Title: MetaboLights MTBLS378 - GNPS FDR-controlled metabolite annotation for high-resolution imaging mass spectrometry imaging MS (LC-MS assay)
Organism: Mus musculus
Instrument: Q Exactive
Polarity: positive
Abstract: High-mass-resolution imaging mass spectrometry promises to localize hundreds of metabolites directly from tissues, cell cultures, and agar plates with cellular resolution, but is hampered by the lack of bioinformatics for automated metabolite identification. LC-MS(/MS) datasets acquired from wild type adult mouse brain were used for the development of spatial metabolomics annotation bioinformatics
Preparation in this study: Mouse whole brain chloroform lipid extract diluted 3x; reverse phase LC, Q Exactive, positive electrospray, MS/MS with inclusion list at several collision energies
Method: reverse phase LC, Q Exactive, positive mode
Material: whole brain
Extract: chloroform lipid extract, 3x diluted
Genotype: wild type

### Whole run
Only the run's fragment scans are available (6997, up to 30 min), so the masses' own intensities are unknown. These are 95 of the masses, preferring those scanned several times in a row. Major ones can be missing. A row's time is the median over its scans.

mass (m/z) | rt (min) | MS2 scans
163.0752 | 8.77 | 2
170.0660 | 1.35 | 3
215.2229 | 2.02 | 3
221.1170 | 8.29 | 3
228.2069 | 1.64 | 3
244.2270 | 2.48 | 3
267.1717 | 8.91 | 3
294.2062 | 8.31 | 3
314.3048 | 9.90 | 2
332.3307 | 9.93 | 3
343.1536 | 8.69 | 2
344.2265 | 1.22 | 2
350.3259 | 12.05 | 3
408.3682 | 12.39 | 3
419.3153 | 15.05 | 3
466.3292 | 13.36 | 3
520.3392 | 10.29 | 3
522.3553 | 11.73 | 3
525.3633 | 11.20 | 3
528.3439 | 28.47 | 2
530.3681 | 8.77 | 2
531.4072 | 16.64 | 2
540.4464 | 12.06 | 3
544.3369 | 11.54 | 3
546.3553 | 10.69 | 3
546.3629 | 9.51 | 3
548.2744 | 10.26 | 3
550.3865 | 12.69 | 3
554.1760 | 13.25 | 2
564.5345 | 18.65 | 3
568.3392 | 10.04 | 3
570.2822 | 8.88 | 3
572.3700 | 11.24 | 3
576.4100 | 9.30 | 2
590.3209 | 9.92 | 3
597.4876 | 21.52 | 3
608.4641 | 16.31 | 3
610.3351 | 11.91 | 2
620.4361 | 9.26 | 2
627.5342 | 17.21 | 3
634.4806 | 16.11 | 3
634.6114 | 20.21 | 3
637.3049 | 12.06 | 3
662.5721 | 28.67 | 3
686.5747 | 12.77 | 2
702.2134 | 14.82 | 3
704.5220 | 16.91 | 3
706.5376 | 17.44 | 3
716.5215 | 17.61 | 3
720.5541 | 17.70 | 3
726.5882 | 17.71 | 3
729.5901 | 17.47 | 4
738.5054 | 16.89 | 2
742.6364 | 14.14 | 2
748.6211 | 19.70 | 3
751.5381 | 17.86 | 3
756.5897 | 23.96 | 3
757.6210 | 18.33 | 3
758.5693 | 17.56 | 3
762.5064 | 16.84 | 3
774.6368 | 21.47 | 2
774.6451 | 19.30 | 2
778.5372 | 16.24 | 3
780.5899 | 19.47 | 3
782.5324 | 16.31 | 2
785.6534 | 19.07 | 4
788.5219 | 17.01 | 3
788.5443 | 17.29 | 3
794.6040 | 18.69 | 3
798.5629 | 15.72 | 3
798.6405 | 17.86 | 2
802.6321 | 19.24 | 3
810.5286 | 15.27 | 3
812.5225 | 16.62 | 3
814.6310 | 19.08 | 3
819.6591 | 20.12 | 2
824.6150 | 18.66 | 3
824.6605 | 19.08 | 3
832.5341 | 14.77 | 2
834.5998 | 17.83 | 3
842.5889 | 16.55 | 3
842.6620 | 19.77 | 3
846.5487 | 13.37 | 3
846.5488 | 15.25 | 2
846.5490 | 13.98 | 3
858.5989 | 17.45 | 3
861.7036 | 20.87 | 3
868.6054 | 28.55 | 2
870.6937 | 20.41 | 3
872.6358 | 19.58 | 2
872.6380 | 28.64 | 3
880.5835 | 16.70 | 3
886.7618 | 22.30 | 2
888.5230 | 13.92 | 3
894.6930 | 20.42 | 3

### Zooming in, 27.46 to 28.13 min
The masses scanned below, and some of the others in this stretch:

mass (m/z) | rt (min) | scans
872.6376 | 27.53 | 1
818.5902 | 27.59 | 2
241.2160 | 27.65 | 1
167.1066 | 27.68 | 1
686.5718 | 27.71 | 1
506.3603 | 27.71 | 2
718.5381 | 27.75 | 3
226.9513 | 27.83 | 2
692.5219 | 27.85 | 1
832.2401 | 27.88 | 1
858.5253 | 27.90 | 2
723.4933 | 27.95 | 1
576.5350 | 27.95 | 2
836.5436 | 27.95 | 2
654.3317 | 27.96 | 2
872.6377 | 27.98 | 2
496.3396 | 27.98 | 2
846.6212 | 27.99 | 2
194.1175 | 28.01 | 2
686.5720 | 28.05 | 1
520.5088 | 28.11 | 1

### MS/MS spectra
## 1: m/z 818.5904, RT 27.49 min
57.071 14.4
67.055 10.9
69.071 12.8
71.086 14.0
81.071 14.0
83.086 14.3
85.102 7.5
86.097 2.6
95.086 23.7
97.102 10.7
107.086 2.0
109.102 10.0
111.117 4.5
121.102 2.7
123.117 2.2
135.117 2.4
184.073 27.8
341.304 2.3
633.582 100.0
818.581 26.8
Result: PS 38:1, C44H84NO10P, [M+H]+; phosphatidylserine by its class-specific fragments.

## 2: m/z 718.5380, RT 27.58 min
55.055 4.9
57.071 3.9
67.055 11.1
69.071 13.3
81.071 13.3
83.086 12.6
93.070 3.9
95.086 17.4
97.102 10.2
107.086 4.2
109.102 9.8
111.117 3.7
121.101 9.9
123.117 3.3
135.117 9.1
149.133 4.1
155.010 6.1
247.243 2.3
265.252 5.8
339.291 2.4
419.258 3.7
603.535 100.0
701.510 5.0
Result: The ion is C39H77NO8P+.

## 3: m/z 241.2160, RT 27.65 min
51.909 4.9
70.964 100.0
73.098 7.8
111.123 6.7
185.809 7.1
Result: Tentative composition C15H29O2+. Some main peaks are unassigned, so the spectrum may be mixed.

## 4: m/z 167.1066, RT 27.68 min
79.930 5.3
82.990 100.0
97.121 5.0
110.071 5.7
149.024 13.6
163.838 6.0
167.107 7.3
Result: Ion C10H15O2+, likely [M+H]+ of C10H14O2; structure open. Some main peaks are unassigned, so the spectrum may be mixed.

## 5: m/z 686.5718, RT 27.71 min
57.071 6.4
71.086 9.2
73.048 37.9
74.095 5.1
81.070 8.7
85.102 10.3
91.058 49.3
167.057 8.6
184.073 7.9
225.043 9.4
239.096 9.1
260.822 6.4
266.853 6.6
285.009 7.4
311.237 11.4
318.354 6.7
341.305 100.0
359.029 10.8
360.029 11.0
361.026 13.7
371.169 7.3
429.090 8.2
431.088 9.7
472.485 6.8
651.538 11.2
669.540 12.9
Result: Precursor loses H2O + NH3 to 651.538. The ion is C43H76NO5+.

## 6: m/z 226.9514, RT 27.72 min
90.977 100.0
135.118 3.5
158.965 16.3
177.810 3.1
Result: Likely salt cluster ion.

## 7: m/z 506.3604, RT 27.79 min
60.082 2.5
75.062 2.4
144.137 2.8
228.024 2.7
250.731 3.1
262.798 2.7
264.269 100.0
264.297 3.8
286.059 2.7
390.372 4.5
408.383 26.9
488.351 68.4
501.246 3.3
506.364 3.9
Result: Precursor loses H2O to 488.351. Tentatively the lipid CerP 26:1;O2 (C26H52NO6P, [M+H]+). Another ion of the same compound would help confirm this.

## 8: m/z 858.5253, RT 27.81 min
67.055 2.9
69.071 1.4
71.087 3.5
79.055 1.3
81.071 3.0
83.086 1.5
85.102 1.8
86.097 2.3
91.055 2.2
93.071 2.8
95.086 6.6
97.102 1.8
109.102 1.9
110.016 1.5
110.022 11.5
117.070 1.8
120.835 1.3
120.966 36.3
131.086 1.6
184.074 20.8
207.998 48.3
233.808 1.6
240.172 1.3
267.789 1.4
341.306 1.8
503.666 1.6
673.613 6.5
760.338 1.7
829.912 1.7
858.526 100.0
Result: Ion C46H78NNaO10P+, likely [M+Na]+ of C46H78NO10P; structure open.

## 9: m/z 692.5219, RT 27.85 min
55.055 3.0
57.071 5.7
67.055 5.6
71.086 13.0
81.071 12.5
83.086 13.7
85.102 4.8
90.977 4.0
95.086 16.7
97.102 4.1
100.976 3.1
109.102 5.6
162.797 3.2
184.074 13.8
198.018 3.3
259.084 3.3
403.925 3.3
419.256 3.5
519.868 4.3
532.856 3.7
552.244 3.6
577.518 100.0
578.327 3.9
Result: The ion is C37H75NO8P+.

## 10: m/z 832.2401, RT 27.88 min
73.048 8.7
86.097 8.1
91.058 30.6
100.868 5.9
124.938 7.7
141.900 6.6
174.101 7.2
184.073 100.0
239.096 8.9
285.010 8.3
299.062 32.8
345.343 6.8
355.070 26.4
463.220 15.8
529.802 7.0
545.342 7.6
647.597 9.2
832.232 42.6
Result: Likely siloxane background ion.

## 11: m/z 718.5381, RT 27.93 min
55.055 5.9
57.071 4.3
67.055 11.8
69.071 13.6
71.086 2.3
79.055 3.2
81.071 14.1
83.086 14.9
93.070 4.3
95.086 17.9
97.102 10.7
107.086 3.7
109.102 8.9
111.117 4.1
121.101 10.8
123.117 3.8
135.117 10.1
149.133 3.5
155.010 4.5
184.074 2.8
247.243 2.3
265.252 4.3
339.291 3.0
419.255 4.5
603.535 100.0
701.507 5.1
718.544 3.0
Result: The ion is C39H77NO8P+. Class: Glycerophospholipids.

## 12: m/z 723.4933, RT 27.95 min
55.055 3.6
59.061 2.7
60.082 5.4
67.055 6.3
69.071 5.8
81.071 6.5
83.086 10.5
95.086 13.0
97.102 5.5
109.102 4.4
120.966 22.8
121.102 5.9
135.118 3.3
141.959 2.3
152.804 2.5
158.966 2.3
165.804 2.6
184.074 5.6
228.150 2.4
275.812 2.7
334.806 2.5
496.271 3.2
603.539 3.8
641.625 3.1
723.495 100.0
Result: Tentative composition C39H73NaO8P+. Class: Glycerophospholipids.

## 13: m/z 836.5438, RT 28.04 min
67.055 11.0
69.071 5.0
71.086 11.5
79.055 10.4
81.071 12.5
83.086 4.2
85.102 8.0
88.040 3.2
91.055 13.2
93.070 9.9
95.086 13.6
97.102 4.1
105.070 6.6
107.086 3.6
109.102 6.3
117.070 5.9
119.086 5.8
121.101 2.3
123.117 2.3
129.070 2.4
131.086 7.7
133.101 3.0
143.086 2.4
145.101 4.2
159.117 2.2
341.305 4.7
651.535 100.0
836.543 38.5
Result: Fragments are those of a phosphatidylserine. Mass fits PS 40:6, C46H78NO10P, as [M+H]+.

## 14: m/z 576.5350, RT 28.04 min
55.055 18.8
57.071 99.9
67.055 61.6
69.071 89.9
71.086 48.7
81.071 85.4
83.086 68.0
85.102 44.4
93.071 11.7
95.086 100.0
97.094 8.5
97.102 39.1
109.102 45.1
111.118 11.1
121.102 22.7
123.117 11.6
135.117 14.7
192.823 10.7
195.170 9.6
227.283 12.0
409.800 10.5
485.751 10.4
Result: Ion C37H70NO3+, likely [M+NH4]+ of C37H66O3; structure open.
Candidates for C37H66O3 [M+NH4]+, with the chance of each: 7% Epomusenin A, CCCCCCCCCCCCC=CCCC1OC1CCCCCCCCCCCCCCC1=CC(C)OC1=O; 4% CCCCCCCCCCCCCCC1OC1CCC=CCCCCCCCCCCCCC1=CC(C)OC1=O (in silico); 89% none of these

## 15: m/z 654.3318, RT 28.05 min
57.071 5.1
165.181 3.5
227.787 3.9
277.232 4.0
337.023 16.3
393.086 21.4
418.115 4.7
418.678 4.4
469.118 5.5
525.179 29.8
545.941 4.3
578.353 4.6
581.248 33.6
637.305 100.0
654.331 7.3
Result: [M+NH4]+ of C33H50O8P2; a weak lead is CC(C)(C)c1ccc(OP2(=O)OCC3(CO2)COP(=O)(Oc2ccc(C(C)(C)C)cc2C(C)(C)C)OC3)c(C(C)(C)C)c1 or something close to it.

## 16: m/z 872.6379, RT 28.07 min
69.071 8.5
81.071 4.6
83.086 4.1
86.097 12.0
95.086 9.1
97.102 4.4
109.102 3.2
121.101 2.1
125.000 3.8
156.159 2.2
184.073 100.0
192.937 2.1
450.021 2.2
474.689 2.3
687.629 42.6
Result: PS 42:2, C48H90NO10P, [M+H]+; phosphatidylserine by its class-specific fragments.

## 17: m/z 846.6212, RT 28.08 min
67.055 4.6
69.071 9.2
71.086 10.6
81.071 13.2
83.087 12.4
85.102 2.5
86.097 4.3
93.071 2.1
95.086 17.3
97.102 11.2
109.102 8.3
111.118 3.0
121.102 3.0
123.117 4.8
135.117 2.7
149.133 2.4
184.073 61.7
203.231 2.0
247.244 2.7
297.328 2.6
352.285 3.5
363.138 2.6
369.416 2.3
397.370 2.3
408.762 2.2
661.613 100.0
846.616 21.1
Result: [M+H]+ of PS 40:1, C46H88NO10P (rule-based lipid annotation).

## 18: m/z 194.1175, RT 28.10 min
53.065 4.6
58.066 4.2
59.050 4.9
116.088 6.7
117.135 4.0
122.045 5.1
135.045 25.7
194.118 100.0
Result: Ion C11H16NO2+, likely [M+H]+ of C11H15NO2; structure open.
Candidates for C11H15NO2 [M+H]+, with the chance of each: 13% 1,3-Benzodioxolylbutanamine, CCC(N)Cc1ccc2c(c1)OCO2; 5% CNC(C)Cc1cccc(C(=O)O)c1 (in silico); 82% none of these

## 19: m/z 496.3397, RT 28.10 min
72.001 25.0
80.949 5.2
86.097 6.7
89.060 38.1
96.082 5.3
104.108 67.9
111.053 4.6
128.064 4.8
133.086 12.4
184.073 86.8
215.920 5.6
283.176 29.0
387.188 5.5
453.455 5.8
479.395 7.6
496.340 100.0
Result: Lipid: LPC 16:0 (C24H50NO7P, [M+H]+). Branching and the place of the chain on the backbone are not determined.

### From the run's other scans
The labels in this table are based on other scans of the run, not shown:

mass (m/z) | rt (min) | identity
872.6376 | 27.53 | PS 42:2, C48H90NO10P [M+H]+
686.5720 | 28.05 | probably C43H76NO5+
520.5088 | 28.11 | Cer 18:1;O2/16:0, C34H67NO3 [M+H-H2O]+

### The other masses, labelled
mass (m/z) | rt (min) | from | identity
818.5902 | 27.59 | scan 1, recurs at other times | PS 38:1, C44H84NO10P [M+H]+ (perhaps background, or a peak's tail)
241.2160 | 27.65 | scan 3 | tentatively C15H29O2+ (the spectrum may be mixed)
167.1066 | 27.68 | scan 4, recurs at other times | probably C10H14O2 [M+H]+ (the spectrum may be mixed) (perhaps background, or a peak's tail)
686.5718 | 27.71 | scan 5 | probably C43H76NO5+
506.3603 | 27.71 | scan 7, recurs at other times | tentatively CerP 26:1;O2, C26H52NO6P [M+H]+, often an added standard (perhaps background, or a peak's tail)
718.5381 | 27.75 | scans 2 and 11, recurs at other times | probably C39H77NO8P+ (perhaps background, or a peak's tail)
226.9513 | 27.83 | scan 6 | probably a salt cluster ion
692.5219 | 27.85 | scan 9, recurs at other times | probably C37H75NO8P+ (perhaps background, or a peak's tail)
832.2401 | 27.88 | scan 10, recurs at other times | probably a siloxane background ion (perhaps background, or a peak's tail)
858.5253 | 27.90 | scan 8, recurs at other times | probably C46H78NO10P [M+Na]+ (perhaps background, or a peak's tail)
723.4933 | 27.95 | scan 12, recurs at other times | tentatively C39H73NaO8P+ (perhaps background, or a peak's tail)
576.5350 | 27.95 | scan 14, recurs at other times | probably C37H66O3 [M+NH4]+ (perhaps background, or a peak's tail)
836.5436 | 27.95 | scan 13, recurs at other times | PS 40:6, C46H78NO10P [M+H]+ (perhaps background, or a peak's tail)
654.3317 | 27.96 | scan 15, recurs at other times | tentatively CC(C)(C)c1ccc(OP2(=O)OCC3(CO2)COP(=O)(Oc2ccc(C(C)(C)C)cc2C(C)(C)C)OC3)c(C(C)(C)C)c1 or an isomer, C33H50O8P2 [M+NH4]+, usually a lab contaminant (perhaps background, or a peak's tail)
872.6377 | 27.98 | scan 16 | PS 42:2, C48H90NO10P [M+H]+
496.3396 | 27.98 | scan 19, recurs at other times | LPC 16:0, C24H50NO7P [M+H]+ (perhaps background, or a peak's tail)
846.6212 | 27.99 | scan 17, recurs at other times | PS 40:1, C46H88NO10P [M+H]+ (perhaps background, or a peak's tail)
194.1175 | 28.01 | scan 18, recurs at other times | probably C11H15NO2 [M+H]+ (perhaps background, or a peak's tail)